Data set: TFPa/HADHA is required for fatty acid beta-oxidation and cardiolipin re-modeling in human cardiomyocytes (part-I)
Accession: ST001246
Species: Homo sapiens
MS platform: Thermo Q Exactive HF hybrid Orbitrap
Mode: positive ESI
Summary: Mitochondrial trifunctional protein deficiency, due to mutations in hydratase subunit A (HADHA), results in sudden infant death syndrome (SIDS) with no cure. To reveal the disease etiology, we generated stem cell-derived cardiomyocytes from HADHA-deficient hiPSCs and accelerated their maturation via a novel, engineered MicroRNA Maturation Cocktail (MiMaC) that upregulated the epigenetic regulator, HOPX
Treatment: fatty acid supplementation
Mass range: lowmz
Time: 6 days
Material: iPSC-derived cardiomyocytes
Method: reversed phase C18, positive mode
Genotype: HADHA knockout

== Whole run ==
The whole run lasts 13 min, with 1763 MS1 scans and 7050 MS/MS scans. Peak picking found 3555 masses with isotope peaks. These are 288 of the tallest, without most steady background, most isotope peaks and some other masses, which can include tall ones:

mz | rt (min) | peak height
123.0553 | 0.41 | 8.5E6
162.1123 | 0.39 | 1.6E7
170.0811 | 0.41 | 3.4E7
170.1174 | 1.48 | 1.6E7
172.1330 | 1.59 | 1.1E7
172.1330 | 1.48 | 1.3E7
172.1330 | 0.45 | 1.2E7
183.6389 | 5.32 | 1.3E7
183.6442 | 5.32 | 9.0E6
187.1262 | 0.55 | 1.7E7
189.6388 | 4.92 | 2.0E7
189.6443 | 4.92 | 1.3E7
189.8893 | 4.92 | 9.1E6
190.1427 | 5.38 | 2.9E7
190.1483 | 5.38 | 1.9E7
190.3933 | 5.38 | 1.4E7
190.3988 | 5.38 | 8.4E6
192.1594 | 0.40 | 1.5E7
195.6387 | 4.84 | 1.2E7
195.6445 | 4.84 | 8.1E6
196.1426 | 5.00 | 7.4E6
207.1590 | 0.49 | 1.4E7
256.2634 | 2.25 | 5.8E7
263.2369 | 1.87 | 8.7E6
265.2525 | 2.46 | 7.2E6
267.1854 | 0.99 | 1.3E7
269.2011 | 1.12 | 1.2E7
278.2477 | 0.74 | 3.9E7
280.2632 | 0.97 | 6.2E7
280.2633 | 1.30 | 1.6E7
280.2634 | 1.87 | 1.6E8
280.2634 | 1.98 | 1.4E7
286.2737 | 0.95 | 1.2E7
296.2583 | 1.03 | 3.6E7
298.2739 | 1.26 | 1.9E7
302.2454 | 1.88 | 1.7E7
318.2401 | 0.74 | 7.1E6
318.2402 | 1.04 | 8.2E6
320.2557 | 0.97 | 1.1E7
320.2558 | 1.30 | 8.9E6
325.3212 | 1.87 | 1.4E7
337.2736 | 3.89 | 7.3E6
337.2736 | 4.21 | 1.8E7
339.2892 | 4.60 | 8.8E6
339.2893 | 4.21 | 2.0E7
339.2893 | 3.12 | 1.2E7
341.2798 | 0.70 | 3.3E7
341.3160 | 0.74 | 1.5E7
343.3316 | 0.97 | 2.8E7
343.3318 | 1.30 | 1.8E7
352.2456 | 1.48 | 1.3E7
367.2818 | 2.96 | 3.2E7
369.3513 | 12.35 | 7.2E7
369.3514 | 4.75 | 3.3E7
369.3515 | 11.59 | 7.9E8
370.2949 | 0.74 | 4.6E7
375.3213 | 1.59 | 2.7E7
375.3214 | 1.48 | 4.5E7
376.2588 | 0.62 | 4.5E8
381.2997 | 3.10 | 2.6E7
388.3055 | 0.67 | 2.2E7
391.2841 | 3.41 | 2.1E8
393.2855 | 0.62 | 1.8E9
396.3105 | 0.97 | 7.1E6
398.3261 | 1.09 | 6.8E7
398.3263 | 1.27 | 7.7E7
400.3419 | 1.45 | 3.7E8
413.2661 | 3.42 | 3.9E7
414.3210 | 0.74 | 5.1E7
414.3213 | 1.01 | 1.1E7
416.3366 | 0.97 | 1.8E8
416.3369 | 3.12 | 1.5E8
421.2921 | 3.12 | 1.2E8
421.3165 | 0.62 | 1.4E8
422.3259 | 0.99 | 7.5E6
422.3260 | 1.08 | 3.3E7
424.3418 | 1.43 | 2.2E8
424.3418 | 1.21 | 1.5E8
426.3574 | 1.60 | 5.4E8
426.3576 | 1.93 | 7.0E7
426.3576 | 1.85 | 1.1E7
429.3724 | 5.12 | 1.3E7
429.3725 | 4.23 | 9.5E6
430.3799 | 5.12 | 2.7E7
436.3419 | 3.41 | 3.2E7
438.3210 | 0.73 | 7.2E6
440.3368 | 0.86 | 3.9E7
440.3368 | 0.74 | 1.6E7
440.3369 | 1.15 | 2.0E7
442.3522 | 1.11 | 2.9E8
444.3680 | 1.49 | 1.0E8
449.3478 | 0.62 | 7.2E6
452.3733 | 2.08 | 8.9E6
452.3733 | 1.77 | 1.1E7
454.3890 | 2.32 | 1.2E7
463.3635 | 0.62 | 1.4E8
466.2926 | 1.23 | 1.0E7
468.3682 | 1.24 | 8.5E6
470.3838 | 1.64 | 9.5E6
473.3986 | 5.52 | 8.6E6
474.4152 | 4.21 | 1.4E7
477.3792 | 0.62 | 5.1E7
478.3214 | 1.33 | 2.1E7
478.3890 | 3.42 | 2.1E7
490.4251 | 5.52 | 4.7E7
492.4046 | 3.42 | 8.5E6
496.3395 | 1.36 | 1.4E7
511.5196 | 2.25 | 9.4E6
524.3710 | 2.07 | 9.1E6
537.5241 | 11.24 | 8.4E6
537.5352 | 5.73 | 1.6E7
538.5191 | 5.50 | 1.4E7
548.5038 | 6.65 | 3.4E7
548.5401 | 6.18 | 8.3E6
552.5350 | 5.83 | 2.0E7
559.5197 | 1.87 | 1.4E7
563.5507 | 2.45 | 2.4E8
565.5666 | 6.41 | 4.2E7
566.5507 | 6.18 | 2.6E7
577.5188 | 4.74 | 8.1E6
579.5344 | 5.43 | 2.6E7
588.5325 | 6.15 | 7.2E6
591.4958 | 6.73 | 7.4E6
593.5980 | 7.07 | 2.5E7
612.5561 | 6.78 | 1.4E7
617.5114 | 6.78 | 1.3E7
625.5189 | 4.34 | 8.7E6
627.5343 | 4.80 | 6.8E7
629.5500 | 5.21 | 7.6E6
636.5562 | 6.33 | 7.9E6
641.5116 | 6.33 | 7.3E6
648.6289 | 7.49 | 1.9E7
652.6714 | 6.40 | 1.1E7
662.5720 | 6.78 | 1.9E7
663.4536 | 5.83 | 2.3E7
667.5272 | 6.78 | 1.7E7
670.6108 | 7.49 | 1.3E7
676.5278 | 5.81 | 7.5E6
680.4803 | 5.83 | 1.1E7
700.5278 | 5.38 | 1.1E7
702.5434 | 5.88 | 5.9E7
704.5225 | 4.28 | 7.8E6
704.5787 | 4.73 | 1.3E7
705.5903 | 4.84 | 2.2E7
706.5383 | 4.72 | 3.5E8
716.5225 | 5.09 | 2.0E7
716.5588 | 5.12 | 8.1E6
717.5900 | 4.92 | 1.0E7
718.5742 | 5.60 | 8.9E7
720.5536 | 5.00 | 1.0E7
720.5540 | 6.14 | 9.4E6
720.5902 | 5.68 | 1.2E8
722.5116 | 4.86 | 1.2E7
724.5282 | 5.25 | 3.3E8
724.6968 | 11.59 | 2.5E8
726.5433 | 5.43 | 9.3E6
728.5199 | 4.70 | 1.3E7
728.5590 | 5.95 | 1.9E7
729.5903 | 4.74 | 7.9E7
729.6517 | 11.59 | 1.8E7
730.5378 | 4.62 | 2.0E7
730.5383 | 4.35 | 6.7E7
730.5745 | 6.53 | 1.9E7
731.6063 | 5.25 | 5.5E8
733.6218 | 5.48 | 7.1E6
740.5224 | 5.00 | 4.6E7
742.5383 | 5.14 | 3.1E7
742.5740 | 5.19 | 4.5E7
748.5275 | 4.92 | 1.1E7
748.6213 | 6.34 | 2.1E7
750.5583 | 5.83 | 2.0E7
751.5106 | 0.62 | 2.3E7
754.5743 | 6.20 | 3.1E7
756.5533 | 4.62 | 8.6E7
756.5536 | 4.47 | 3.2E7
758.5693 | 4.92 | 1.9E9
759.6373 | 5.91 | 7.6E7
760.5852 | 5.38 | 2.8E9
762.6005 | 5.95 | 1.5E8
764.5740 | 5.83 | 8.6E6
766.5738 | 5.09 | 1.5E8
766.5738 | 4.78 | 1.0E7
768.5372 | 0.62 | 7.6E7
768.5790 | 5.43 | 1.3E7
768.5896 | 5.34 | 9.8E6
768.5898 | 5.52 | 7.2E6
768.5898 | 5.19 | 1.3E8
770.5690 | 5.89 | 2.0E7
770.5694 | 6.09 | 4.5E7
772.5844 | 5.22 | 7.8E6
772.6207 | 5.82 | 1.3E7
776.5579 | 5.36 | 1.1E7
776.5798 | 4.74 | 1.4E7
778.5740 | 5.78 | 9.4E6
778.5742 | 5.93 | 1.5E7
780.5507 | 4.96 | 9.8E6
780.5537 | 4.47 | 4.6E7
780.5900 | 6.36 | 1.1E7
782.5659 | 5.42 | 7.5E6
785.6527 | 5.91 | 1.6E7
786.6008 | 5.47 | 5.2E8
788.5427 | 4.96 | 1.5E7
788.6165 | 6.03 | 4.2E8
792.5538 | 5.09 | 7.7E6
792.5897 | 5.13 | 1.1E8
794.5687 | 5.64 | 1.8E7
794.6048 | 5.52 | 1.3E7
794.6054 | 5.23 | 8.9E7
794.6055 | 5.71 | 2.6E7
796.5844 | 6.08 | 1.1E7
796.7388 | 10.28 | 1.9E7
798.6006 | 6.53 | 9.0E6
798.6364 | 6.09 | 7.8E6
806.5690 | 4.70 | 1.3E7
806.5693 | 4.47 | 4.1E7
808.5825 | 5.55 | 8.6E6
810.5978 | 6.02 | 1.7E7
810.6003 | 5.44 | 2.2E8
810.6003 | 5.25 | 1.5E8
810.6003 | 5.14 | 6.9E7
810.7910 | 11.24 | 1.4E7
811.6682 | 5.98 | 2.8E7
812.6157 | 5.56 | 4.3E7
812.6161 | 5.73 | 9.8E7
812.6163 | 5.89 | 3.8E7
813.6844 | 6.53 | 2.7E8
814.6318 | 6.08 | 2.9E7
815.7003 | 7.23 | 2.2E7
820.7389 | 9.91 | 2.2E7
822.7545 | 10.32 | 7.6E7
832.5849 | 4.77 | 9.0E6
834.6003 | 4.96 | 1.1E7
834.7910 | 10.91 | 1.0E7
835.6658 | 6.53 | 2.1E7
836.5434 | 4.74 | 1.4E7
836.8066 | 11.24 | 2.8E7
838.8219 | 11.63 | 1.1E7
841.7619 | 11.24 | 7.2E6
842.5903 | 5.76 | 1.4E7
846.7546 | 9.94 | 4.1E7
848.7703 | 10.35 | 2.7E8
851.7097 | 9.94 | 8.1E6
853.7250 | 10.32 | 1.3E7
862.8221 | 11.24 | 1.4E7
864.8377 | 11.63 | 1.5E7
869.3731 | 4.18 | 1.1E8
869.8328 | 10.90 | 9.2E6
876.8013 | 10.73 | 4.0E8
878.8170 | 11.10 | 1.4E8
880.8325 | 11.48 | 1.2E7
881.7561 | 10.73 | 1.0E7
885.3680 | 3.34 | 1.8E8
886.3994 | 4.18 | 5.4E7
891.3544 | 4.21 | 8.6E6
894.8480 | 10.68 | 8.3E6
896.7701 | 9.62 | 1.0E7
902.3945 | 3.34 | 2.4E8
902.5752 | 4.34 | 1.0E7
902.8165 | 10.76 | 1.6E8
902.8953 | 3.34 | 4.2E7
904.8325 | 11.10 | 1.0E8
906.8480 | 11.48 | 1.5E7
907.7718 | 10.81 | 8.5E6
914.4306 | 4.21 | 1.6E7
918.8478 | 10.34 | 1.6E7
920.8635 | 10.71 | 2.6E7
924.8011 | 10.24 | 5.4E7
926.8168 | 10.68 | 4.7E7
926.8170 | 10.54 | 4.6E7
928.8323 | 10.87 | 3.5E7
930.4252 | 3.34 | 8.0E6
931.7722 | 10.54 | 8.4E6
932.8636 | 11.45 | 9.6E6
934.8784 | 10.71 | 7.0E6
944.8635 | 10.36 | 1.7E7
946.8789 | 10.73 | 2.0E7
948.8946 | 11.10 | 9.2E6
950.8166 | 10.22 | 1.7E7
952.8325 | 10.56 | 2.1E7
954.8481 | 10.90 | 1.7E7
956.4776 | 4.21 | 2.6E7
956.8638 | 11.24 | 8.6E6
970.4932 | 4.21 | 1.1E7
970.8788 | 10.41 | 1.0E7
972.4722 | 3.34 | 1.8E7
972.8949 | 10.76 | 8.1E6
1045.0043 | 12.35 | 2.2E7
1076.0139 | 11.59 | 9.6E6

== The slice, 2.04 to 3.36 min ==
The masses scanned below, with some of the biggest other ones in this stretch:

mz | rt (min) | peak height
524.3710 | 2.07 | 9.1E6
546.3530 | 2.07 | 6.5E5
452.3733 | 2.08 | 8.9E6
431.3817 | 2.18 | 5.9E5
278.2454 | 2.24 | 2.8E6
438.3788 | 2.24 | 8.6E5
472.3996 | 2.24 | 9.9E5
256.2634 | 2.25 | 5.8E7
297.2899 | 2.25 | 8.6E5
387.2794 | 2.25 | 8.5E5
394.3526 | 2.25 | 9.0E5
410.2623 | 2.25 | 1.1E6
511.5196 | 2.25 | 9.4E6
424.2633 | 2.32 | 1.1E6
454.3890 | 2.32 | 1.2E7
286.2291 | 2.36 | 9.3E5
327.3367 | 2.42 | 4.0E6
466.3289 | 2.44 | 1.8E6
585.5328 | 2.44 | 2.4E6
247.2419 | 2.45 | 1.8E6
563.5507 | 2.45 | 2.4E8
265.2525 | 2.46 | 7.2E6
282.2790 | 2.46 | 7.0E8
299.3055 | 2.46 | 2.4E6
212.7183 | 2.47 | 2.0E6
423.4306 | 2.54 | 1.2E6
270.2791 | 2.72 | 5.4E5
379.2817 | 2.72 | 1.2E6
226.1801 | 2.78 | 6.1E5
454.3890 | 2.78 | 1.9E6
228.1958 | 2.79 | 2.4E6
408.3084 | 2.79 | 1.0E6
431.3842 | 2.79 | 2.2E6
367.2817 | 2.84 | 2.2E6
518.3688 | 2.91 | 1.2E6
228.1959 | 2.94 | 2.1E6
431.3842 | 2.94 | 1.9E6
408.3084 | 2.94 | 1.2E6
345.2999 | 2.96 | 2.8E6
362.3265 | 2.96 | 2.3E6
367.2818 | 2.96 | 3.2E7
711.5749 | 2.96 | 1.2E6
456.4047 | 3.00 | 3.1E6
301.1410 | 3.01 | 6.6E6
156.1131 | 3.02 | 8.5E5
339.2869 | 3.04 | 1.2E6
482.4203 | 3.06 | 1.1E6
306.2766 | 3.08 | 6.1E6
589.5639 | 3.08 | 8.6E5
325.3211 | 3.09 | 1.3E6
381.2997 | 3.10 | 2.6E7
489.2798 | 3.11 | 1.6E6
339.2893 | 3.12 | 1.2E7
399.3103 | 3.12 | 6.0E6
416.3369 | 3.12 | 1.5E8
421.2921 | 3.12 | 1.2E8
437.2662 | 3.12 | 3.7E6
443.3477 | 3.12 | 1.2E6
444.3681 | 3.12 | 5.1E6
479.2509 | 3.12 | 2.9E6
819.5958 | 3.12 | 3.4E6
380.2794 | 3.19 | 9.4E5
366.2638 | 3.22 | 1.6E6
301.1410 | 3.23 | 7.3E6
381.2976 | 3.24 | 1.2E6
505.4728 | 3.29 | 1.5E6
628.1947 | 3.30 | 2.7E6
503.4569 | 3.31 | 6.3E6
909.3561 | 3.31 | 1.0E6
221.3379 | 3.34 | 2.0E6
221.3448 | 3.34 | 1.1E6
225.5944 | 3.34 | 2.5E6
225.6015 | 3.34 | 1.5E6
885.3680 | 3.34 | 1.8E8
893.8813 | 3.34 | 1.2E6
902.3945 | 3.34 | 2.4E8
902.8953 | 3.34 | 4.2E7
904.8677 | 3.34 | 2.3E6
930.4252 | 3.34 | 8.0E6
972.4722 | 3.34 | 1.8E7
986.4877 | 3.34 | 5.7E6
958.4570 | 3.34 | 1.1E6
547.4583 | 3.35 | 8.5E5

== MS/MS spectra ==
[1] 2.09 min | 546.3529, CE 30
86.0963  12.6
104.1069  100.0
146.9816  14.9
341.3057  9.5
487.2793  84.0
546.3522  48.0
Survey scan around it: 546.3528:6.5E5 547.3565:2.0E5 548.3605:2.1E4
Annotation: C26H54NO7P, seen as [M+Na]+: LPC 18:0. Branching and the place of the chain on the backbone are not determined. Class: lysophosphatidylcholine.
Annotated peaks: 86.0963 C5H12N+ | 104.1069 C5H14NO+ | 146.9816 C2H5NaO4P+ | 341.3057 C21H41O3+ | 487.2793 C23H45NaO7P+ | 546.3522 C26H54NNaO7P+ precursor

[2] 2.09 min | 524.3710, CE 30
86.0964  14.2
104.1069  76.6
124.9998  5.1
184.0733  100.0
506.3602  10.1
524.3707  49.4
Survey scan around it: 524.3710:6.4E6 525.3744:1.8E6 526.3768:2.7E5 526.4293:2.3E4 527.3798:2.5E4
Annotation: Comes out with scan 1, and together they fit one molecule, C26H54NO7P, as [M+Na]+ there and [M+H]+ here. lysophosphatidylcholine; LPC 18:0; C26H54NO7P; [M+H]+.
Annotated peaks: 86.0964 C5H12N+ | 104.1069 C5H14NO+ | 124.9998 C2H6O4P+ | 184.0733 C5H15NO4P+ | 506.3602 C26H53NO6P+ | 524.3707 C26H55NO7P+ precursor

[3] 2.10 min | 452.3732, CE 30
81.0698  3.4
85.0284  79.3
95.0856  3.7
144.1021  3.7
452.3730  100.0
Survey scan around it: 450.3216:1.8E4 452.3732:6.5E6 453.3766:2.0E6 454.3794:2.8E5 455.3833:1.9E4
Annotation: CAR 20:2, C27H49NO4, [M+H]+; acylcarnitine by its class-specific fragments.
Annotated peaks: 81.0698 C6H9+ | 85.0284 C4H5O2+ | 95.0856 C7H11+ | 144.1021 C7H14NO2+ | 452.3730 C27H50NO4+ precursor

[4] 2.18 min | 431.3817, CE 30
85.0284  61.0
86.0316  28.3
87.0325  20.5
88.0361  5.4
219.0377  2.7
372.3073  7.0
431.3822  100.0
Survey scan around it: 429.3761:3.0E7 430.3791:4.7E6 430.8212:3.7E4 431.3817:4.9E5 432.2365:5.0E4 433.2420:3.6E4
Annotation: Precursor loses C3H9N to 372.3073. Low-mass fragments fit 85.0284 C4H5O2+.

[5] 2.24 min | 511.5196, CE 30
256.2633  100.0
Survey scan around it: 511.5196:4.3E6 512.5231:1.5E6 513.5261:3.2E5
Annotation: Composition C32H67N2O2+; not identified further. Confidence 1.00. Likely class: Fatty Acyls.
Annotated peaks: 256.2633 C16H34NO+

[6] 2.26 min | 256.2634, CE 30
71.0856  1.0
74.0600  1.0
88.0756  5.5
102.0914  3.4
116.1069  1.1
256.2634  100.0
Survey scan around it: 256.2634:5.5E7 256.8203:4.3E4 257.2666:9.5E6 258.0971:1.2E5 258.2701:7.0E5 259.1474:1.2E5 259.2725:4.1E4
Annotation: Formula C16H33NO, ion [M+H]+. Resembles Palmitamide (CCCCCCCCCCCCCCCC(N)=O) but not peak for peak; possibly an isomer. Branching and double-bond position are not determined by this spectrum.
Annotated peaks: 71.0856 C5H11+ | 74.0600 C3H8NO+ | 88.0756 C4H10NO+ | 102.0914 C5H12NO+ | 116.1069 C6H14NO+ | 256.2634 C16H34NO+ precursor

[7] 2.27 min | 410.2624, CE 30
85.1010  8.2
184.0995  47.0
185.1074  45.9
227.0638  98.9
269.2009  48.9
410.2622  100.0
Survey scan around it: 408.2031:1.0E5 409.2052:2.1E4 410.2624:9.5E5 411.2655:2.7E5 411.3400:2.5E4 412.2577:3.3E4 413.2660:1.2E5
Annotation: Best ion formula, uncertain: C25H36N3S+. Confidence 0.69.
Annotated peaks: 85.1010 C6H13+ | 184.0995 C12H12N2+• | 185.1074 C12H13N2+ | 227.0638 C13H11N2S+ | 269.2009 C18H25N2+ | 410.2622 C25H36N3S+ precursor

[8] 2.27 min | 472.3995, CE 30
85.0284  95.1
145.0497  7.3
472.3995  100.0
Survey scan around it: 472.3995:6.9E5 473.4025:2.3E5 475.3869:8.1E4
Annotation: acylcarnitine; CAR 20:0;O; C27H53NO5; [M+H]+.
Annotated peaks: 85.0284 C4H5O2+ | 145.0497 C6H9O4+ | 472.3995 C27H54NO5+ precursor

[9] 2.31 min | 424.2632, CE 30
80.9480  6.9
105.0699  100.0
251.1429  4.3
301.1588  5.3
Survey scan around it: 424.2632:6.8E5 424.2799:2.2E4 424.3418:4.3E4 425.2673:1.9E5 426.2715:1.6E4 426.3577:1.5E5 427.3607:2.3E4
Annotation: Composition C30H34NO+; not identified further. Confidence 1.00.
Ranked candidates for C30H30O [M+NH4]+: 2,4,5-tris(1-phenylethyl)phenol, CC(c1ccccc1)c1cc(C(C)c2ccccc2)c(C(C)c2ccccc2)cc1O 0.23 | 2,3,6-tris(1-phenylethyl)phenol, CC(c1ccccc1)c1ccc(C(C)c2ccccc2)c(C(C)c2ccccc2)c1O 0.14 | 2,4,6-tris(1-phenylethyl)phenol, CC(c1ccccc1)c1cc(C(C)c2ccccc2)c(O)c(C(C)c2ccccc2)c1 0.08 | 2,3,5-tris(1-phenylethyl)phenol, CC(c1ccccc1)c1cc(O)c(C(C)c2ccccc2)c(C(C)c2ccccc2)c1 0.05 | 3,4,5-tris(1-phenylethyl)phenol, CC(c1ccccc1)c1cc(O)cc(C(C)c2ccccc2)c1C(C)c1ccccc1 0.04 | other 0.46
Annotated peaks: 105.0699 C8H9+ | 251.1429 C18H19O+ | 301.1588 C22H21O+

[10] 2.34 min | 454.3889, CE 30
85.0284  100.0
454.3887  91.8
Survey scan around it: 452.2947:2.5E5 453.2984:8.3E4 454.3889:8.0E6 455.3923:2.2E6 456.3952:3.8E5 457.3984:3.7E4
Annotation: [M+H]+ of CAR 20:1, C27H51NO4 (rule-based lipid annotation).
Annotated peaks: 85.0284 C4H5O2+ | 454.3887 C27H52NO4+ precursor

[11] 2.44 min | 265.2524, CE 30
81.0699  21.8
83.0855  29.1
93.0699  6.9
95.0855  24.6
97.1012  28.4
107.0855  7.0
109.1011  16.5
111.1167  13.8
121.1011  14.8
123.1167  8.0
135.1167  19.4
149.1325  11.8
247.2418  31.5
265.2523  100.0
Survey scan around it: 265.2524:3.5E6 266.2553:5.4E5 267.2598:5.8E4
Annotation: Composition C18H33O+; not identified further. Confidence 1.00. Likely class: Fatty Acyls.
Annotated peaks: 81.0699 C6H9+ | 83.0855 C6H11+ | 93.0699 C7H9+ | 95.0855 C7H11+ | 97.1012 C7H13+ | 107.0855 C8H11+ | 109.1011 C8H13+ | 111.1167 C8H15+ | 121.1011 C9H13+ | 123.1167 C9H15+ | 135.1167 C10H15+ | 149.1325 C11H17+ | 247.2418 C18H31+ | 265.2523 C18H33O+ precursor

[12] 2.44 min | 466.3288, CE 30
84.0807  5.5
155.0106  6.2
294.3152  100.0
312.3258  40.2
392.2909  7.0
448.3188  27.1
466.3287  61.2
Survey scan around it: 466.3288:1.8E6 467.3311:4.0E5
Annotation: Ion C23H49NO6P+, likely [M+H]+ of C23H48NO6P; structure open. Confidence 0.98. Likely class: Glycerophospholipids.
Annotated peaks: 84.0807 C5H10N+ | 155.0106 C3H8O5P+ | 294.3152 C20H40N+ | 312.3258 C20H42NO+ | 448.3188 C23H47NO5P+ | 466.3287 C23H49NO6P+ precursor

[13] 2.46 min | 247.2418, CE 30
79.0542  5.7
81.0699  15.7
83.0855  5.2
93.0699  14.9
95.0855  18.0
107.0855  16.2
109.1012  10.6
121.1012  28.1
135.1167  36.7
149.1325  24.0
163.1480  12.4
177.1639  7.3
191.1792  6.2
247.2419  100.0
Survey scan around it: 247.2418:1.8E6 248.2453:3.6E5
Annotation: Comes out with scan 11, whose fragments include this mass, so it may be a piece broken off in the ion source. From this scan alone: Composition C18H31+; not identified further. May be an in-source fragment. Confidence 1.00.
Annotated peaks: 79.0542 C6H7+ | 81.0699 C6H9+ | 83.0855 C6H11+ | 93.0699 C7H9+ | 95.0855 C7H11+ | 107.0855 C8H11+ | 109.1012 C8H13+ | 121.1012 C9H13+ | 135.1167 C10H15+ | 149.1325 C11H17+ | 163.1480 C12H19+ | 177.1639 C13H21+ | 191.1792 C14H23+ | 247.2419 C18H31+ precursor

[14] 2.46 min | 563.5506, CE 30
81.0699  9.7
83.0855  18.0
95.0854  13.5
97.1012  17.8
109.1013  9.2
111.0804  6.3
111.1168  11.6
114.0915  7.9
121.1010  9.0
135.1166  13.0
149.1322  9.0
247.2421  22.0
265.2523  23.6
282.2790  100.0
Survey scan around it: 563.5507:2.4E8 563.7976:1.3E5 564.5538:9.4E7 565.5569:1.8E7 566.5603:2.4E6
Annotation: Composition C36H71N2O2+; not identified further. Confidence 1.00. Likely class: Fatty Acyls.
Annotated peaks: 81.0699 C6H9+ | 83.0855 C6H11+ | 95.0854 C7H11+ | 97.1012 C7H13+ | 109.1013 C8H13+ | 111.0804 C7H11O+ | 111.1168 C8H15+ | 114.0915 C6H12NO+ | 121.1010 C9H13+ | 135.1166 C10H15+ | 149.1322 C11H17+ | 247.2421 C18H31+ | 265.2523 C18H33O+ | 282.2790 C18H36NO+

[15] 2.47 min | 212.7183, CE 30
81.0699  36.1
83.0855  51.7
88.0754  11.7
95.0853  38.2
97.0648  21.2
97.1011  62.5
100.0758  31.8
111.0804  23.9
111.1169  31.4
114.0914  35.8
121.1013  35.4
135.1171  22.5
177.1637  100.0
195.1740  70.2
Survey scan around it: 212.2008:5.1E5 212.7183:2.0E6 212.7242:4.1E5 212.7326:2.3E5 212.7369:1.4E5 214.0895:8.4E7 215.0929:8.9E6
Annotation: Unknown.

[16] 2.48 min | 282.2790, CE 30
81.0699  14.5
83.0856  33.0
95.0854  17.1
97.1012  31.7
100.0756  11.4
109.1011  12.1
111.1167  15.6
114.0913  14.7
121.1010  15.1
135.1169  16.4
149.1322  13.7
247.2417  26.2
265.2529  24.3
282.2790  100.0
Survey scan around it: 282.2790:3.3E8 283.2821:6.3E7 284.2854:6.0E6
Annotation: Composition C18H36NO+; not identified further. Confidence 1.00.
Annotated peaks: 81.0699 C6H9+ | 83.0856 C6H11+ | 95.0854 C7H11+ | 97.1012 C7H13+ | 100.0756 C5H10NO+ | 109.1011 C8H13+ | 111.1167 C8H15+ | 114.0913 C6H12NO+ | 121.1010 C9H13+ | 135.1169 C10H15+ | 149.1322 C11H17+ | 247.2417 C18H31+ | 265.2529 C18H33O+ | 282.2790 C18H36NO+ precursor

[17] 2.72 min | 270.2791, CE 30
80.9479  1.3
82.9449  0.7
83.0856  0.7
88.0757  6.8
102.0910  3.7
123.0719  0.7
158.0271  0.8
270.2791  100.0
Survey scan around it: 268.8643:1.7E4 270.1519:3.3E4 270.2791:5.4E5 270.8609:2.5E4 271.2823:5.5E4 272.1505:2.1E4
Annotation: Ion C17H36NO+, likely [M+H]+ of C17H35NO; structure open. Confidence 0.94.
Ranked candidates for C17H35NO [M+H]+: Heptadecanamide, CCCCCCCCCCCCCCCCC(N)=O 0.22 | other 0.78
Annotated peaks: 83.0856 C6H11+ | 88.0757 C4H10NO+ | 102.0910 C5H12NO+ | 270.2791 C17H36NO+ precursor

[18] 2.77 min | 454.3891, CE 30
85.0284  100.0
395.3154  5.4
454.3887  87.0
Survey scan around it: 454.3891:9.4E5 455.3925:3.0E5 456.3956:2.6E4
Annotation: Composition C27H52NO4+; not identified further. Confidence 1.00. Likely class: Fatty Acyls.
Annotated peaks: 85.0284 C4H5O2+ | 395.3154 C24H43O4+ | 454.3887 C27H52NO4+ precursor

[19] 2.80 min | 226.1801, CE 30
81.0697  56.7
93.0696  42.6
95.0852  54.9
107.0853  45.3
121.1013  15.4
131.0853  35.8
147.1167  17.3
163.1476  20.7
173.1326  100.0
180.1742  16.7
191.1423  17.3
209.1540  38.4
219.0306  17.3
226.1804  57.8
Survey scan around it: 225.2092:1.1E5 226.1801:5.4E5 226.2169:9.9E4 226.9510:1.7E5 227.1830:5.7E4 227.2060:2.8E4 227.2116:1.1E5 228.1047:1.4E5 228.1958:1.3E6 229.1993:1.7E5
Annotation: Composition C13H24NO2+; not identified further. Confidence 0.98.
Annotated peaks: 81.0697 C6H9+ | 93.0696 C7H9+ | 95.0852 C7H11+ | 107.0853 C8H11+ | 121.1013 C9H13+ | 131.0853 C10H11+ | 147.1167 C11H15+ | 163.1476 C12H19+ | 173.1326 C13H17+ | 180.1742 C12H22N+ | 191.1423 C13H19O+ | 209.1540 C13H21O2+ | 226.1804 C13H24NO2+ precursor

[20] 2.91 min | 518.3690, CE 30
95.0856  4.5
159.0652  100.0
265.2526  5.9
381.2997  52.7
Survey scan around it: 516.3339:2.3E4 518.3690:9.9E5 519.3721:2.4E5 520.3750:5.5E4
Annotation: Ion C27H52NO8+, likely [M+NH4]+ of C27H48O8; structure open. Confidence 1.00.
Ranked candidates for C27H48O8 [M+NH4]+: 2,3-diacetyloxypropyl 12-acetyloxyoctadecanoate, CCCCCCC(CCCCCCCCCCC(=O)OCC(COC(C)=O)OC(C)=O)OC(C)=O 0.45 | 1,3-diacetyloxypropan-2-yl 12-acetyloxyoctadecanoate, CCCCCCC(CCCCCCCCCCC(=O)OC(COC(C)=O)COC(C)=O)OC(C)=O 0.07 | CCCCCCCC(CCCCCCCCCC(=O)OCC(COC(C)=O)OC(C)=O)OC(C)=O 0.06 | 2,3-diacetyloxypropyl 9-acetyloxyoctadecanoate, CCCCCCCCCC(CCCCCCCC(=O)OCC(COC(C)=O)OC(C)=O)OC(C)=O 0.04 | 1,3-diacetyloxypropan-2-yl 10-acetyloxyoctadecanoate, CCCCCCCCC(CCCCCCCCC(=O)OC(COC(C)=O)COC(C)=O)OC(C)=O 0.03 | other 0.35
Annotated peaks: 95.0856 C7H11+ | 159.0652 C7H11O4+ | 265.2526 C18H33O+ | 381.2997 C23H41O4+

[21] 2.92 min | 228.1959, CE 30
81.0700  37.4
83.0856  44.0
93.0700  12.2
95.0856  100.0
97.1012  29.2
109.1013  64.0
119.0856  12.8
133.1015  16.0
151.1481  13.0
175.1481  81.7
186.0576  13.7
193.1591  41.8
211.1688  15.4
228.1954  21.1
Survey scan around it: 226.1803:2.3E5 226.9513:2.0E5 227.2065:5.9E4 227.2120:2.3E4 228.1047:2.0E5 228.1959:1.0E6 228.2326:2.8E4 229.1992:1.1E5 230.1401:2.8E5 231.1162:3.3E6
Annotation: Composition C13H26NO2+; not identified further. Confidence 1.00. Likely class: Fatty Acyls.
Annotated peaks: 81.0700 C6H9+ | 83.0856 C6H11+ | 93.0700 C7H9+ | 95.0856 C7H11+ | 97.1012 C7H13+ | 109.1013 C8H13+ | 119.0856 C9H11+ | 133.1015 C10H13+ | 151.1481 C11H19+ | 175.1481 C13H19+ | 193.1591 C13H21O+ | 211.1688 C13H23O2+ | 228.1954 C13H26NO2+ precursor

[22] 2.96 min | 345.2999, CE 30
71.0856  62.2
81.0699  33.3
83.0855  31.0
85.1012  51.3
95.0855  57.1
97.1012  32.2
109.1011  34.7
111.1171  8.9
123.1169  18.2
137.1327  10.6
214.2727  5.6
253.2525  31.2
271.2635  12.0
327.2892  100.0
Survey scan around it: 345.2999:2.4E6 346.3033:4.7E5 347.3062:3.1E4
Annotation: Probably MG 17:0, C20H40O4, as [M+H]+. Confidence 0.76.
Annotated peaks: 71.0856 C5H11+ | 81.0699 C6H9+ | 83.0855 C6H11+ | 85.1012 C6H13+ | 95.0855 C7H11+ | 97.1012 C7H13+ | 109.1011 C8H13+ | 111.1171 C8H15+ | 123.1169 C9H15+ | 137.1327 C10H17+ | 253.2525 C17H33O+ | 271.2635 C17H35O2+ | 327.2892 C20H39O3+

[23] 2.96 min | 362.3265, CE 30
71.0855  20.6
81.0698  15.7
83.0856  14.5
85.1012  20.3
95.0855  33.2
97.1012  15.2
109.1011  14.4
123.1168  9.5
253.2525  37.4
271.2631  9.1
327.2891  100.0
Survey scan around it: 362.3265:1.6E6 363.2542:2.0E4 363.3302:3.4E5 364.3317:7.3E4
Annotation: Comes out with scan 22, and the two masses fit one molecule, C20H40O4, as [M+H]+ there and [M+NH4]+ here. Probably MG 17:0, C20H40O4, as [M+NH4]+. Confidence 0.79.
Annotated peaks: 71.0855 C5H11+ | 81.0698 C6H9+ | 83.0856 C6H11+ | 85.1012 C6H13+ | 95.0855 C7H11+ | 97.1012 C7H13+ | 109.1011 C8H13+ | 123.1168 C9H15+ | 253.2525 C17H33O+ | 271.2631 C17H35O2+ | 327.2891 C20H39O3+

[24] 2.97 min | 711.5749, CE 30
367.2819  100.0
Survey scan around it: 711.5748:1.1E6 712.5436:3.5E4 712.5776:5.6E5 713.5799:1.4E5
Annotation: Elutes with scan 22, and the two masses fit one molecule, C20H40O4, as [M+H]+ there and [2M+Na]+ here. Probably MG 17:0, C20H40O4, as [2M+Na]+. Another ion of the same compound would help confirm this. Confidence 0.72.
Annotated peaks: 367.2819 C20H40NaO4+

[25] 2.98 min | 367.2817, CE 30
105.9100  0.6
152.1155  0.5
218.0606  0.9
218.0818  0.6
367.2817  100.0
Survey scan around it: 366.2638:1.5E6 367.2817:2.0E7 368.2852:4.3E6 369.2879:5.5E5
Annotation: Comes out with scan 22, and the two masses fit one molecule, C20H40O4, as [M+H]+ there and [M+Na]+ here. The ion is then C20H40NaO4+.

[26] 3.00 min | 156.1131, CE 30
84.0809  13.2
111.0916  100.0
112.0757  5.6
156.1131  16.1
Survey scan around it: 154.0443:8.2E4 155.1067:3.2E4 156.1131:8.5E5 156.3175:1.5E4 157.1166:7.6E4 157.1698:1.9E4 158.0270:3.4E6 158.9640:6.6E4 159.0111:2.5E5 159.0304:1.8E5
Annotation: Ion C7H14N3O+, likely [M+H]+ of C7H13N3O; structure open. Confidence 0.71. Likely class: Carboxylic acids and derivatives.
Annotated peaks: 84.0809 C5H10N+ | 111.0916 C6H11N2+ | 112.0757 C6H10NO+ | 156.1131 C7H14N3O+ precursor

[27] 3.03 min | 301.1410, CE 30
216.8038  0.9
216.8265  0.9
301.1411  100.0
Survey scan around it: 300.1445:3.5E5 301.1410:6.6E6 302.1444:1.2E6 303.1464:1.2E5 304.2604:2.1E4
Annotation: Composition C16H22NaO4+; not identified further. This scan alone may not settle the call.

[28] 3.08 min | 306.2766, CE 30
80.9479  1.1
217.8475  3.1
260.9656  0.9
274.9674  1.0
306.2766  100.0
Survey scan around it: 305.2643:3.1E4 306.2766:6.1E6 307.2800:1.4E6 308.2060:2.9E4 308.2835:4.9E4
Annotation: Composition C18H37NNaO+; not identified further. Another ion of the same compound would help confirm this.

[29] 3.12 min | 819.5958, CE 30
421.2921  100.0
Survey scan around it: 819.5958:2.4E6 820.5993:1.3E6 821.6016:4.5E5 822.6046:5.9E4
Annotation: Best ion formula, uncertain: C46H84NaO10+.
Annotated peaks: 421.2921 C23H42NaO5+

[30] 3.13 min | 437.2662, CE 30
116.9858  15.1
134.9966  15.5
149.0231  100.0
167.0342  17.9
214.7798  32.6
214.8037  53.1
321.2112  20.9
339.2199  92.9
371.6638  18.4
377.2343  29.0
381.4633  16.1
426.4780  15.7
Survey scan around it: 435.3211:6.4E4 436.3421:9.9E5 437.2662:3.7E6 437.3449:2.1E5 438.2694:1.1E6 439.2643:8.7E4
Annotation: Composition C23H42KO5+; not identified further. Another ion of the same compound would help confirm this.

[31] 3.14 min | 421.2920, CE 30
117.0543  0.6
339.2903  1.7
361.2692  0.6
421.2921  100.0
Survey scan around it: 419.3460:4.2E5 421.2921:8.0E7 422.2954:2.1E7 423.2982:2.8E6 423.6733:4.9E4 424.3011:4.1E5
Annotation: Appears at about the same time as scan 30, and the two masses fit one molecule, C23H42O5, as [M+K]+ there and [M+Na]+ here. That would make the ion C23H42NaO5+.
Annotated peaks: 117.0543 C5H9O3+ | 339.2903 C21H39O3+ | 421.2921 C23H42NaO5+ precursor

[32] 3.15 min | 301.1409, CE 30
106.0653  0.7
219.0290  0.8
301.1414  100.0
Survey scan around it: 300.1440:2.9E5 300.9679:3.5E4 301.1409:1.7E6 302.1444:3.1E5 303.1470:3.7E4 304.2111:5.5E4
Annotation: Composition C16H22NaO4+; not identified further. This scan alone may not settle the call.

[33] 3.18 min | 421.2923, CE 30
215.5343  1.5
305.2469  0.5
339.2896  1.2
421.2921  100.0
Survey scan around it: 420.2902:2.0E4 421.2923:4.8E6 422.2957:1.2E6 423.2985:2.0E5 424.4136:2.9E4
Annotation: Comes out with scan 30, and together they fit one molecule, C23H42O5, as [M+K]+ there and [M+Na]+ here. So this ion is probably C23H42NaO5+.
Annotated peaks: 305.2469 C20H33O2+ | 339.2896 C21H39O3+ | 421.2921 C23H42NaO5+ precursor

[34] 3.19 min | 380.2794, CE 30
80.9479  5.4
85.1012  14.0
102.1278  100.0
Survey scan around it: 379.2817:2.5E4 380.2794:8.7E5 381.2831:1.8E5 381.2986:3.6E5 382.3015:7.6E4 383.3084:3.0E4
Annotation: Best ion formula, uncertain: C22H38NO4+. Confidence 0.82.
Annotated peaks: 85.1012 C6H13+ | 102.1278 C6H16N+

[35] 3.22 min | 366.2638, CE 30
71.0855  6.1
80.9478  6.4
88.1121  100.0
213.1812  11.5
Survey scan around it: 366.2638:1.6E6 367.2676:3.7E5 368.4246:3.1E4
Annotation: Best ion formula, uncertain: C21H36NO4+. Confidence 0.74.
Annotated peaks: 71.0855 C5H11+ | 88.1121 C5H14N+

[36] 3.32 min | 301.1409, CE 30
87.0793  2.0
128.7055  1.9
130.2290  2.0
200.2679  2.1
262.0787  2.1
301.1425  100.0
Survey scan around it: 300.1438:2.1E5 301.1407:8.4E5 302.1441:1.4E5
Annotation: Composition C16H22NaO4+; not identified further. This scan alone may not settle the call.

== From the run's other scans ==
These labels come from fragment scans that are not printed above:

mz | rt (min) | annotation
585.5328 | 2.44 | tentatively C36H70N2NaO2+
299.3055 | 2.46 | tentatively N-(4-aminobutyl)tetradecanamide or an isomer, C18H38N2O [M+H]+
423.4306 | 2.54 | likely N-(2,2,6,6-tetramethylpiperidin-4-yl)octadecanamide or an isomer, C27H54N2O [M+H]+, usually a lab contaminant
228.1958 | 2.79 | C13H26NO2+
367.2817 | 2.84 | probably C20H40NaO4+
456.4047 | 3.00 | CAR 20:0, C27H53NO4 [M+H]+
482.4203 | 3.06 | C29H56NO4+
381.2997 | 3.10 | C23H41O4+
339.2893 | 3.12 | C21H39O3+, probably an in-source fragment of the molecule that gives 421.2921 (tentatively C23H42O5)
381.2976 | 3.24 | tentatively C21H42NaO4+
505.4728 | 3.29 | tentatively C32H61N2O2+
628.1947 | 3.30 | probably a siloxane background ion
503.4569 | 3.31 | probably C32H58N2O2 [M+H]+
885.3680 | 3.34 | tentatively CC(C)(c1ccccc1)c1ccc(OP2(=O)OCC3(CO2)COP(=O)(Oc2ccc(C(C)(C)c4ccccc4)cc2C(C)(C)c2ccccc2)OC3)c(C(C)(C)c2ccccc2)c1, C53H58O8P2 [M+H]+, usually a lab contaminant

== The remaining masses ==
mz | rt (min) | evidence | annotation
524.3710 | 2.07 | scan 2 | LPC 18:0, C26H54NO7P [M+H]+
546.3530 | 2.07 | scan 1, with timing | probably [M+Na]+ of the molecule that gives 524.3710 (LPC 18:0)
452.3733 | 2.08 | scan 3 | CAR 20:2, C27H49NO4 [M+H]+
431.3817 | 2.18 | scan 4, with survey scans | probably an isotope peak of 428.3732
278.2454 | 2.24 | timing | probably [M+Na]+ of the molecule that gives 256.2634 (tentatively Palmitamide or an isomer), usually a lab contaminant
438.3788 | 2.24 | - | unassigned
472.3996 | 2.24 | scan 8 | CAR 20:0;O, C27H53NO5 [M+H]+
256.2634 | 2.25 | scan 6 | tentatively Palmitamide or an isomer, C16H33NO [M+H]+, usually a lab contaminant
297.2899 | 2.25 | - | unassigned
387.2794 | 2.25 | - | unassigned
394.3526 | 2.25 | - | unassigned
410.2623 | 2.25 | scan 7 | tentatively C25H36N3S+
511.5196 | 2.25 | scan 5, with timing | probably [2M+H]+ of the molecule that gives 256.2634 (tentatively Palmitamide or an isomer), usually a lab contaminant
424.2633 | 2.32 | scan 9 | C30H34NO+
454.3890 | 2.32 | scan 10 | CAR 20:1, C27H51NO4 [M+H]+
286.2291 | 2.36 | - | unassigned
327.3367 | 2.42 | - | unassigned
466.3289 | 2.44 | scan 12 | probably C23H48NO6P [M+H]+
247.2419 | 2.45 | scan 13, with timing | C18H31+, probably an in-source fragment of the molecule that gives 563.5507 (C36H71N2O2+)
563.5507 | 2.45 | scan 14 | C36H71N2O2+
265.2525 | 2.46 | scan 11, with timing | C18H33O+, probably an in-source fragment of the molecule that gives 563.5507 (C36H71N2O2+)
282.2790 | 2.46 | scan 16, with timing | probably [M+H-NH3]+ of the molecule that gives 299.3055 (tentatively N-(4-aminobutyl)tetradecanamide or an isomer)
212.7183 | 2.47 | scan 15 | unassigned
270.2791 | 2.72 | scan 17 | probably C17H35NO [M+H]+
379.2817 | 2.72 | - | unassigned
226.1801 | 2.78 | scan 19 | C13H24NO2+
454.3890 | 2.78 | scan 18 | C27H52NO4+
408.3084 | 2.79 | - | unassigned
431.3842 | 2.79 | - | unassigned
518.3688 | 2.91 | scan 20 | probably C27H48O8 [M+NH4]+
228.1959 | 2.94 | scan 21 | C13H26NO2+
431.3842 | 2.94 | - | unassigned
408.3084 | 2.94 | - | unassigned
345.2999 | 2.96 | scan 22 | likely MG 17:0, C20H40O4 [M+H]+
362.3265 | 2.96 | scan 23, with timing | probably [M+NH4]+ of the molecule that gives 345.2999 (likely MG 17:0)
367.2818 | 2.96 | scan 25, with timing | probably [M+Na]+ of the molecule that gives 345.2999 (likely MG 17:0)
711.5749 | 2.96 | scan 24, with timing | probably [2M+Na]+ of the molecule that gives 345.2999 (likely MG 17:0)
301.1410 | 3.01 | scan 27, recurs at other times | probably C16H22NaO4+ (perhaps background, or a peak's tail)
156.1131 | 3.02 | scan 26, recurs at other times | probably C7H13N3O [M+H]+ (perhaps background, or a peak's tail)
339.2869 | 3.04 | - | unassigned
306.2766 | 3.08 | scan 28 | probably C18H37NNaO+
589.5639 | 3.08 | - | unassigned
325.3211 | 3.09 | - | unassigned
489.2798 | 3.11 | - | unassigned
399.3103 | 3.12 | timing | probably [M+H]+ of the molecule that gives 421.2921 (tentatively C23H42O5)
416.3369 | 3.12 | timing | probably [M+NH4]+ of the molecule that gives 421.2921 (tentatively C23H42O5)
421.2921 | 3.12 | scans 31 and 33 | tentatively C23H42NaO5+, which with 399.3103, 416.3369, 437.2662, 819.5958 and 339.2893 fits [M+Na]+ of C23H42O5
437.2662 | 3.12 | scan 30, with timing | probably [M+K]+ of the molecule that gives 421.2921 (tentatively C23H42O5)
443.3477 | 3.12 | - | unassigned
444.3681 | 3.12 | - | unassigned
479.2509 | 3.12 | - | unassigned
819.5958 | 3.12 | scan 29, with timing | probably [2M+Na]+ of the molecule that gives 421.2921 (tentatively C23H42O5)
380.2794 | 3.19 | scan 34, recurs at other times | tentatively C22H38NO4+ (perhaps background, or a peak's tail)
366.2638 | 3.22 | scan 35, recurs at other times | tentatively C21H36NO4+ (perhaps background, or a peak's tail)
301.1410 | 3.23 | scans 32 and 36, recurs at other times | probably C16H22NaO4+ (perhaps background, or a peak's tail)
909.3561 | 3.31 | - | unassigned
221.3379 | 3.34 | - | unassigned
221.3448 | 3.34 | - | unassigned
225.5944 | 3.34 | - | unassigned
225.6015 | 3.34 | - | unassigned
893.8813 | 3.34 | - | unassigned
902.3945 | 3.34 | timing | probably [M+NH4]+ of the molecule that gives 885.3680 (C53H58O8P2), usually a lab contaminant
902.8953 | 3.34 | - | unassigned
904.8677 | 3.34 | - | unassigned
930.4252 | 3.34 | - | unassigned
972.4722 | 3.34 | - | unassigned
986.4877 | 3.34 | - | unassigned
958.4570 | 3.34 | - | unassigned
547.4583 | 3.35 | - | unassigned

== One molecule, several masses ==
- At 2.07 min, 2 masses probably come from one molecule, LPC 18:0 (C26H54NO7P): 524.3710 [M+H]+ and 546.3530 [M+Na]+.
- At 2.25 min, 3 masses probably come from one molecule, tentatively Palmitamide or an isomer (C16H33NO), usually a lab contaminant: 256.2634 [M+H]+, 278.2454 [M+Na]+ and 511.5196 [2M+H]+.
- At 2.46 min, 2 masses probably come from one molecule, tentatively N-(4-aminobutyl)tetradecanamide or an isomer (C18H38N2O): 299.3055 [M+H]+ and 282.2790 [M+H-NH3]+.
- At 2.96 min, 4 masses probably come from one molecule, likely MG 17:0 (C20H40O4): 345.2999 [M+H]+, 367.2818 [M+Na]+, 362.3265 [M+NH4]+ and 711.5749 [2M+Na]+.
- At 3.12 min, 6 masses probably come from one molecule, C23H42O5: 421.2921 [M+Na]+, 399.3103 [M+H]+, 416.3369 [M+NH4]+, 437.2662 [M+K]+, 819.5958 [2M+Na]+ and 339.2893 fragment.
- At 3.34 min, 2 masses probably come from one molecule, tentatively CC(C)(c1ccccc1)c1ccc(OP2(=O)OCC3(CO2)COP(=O)(Oc2ccc(C(C)(C)c4ccccc4)cc2C(C)(C)c2ccccc2)OC3)c(C(C)(C)c2ccccc2)c1 (C53H58O8P2), usually a lab contaminant: 885.3680 [M+H]+ and 902.3945 [M+NH4]+.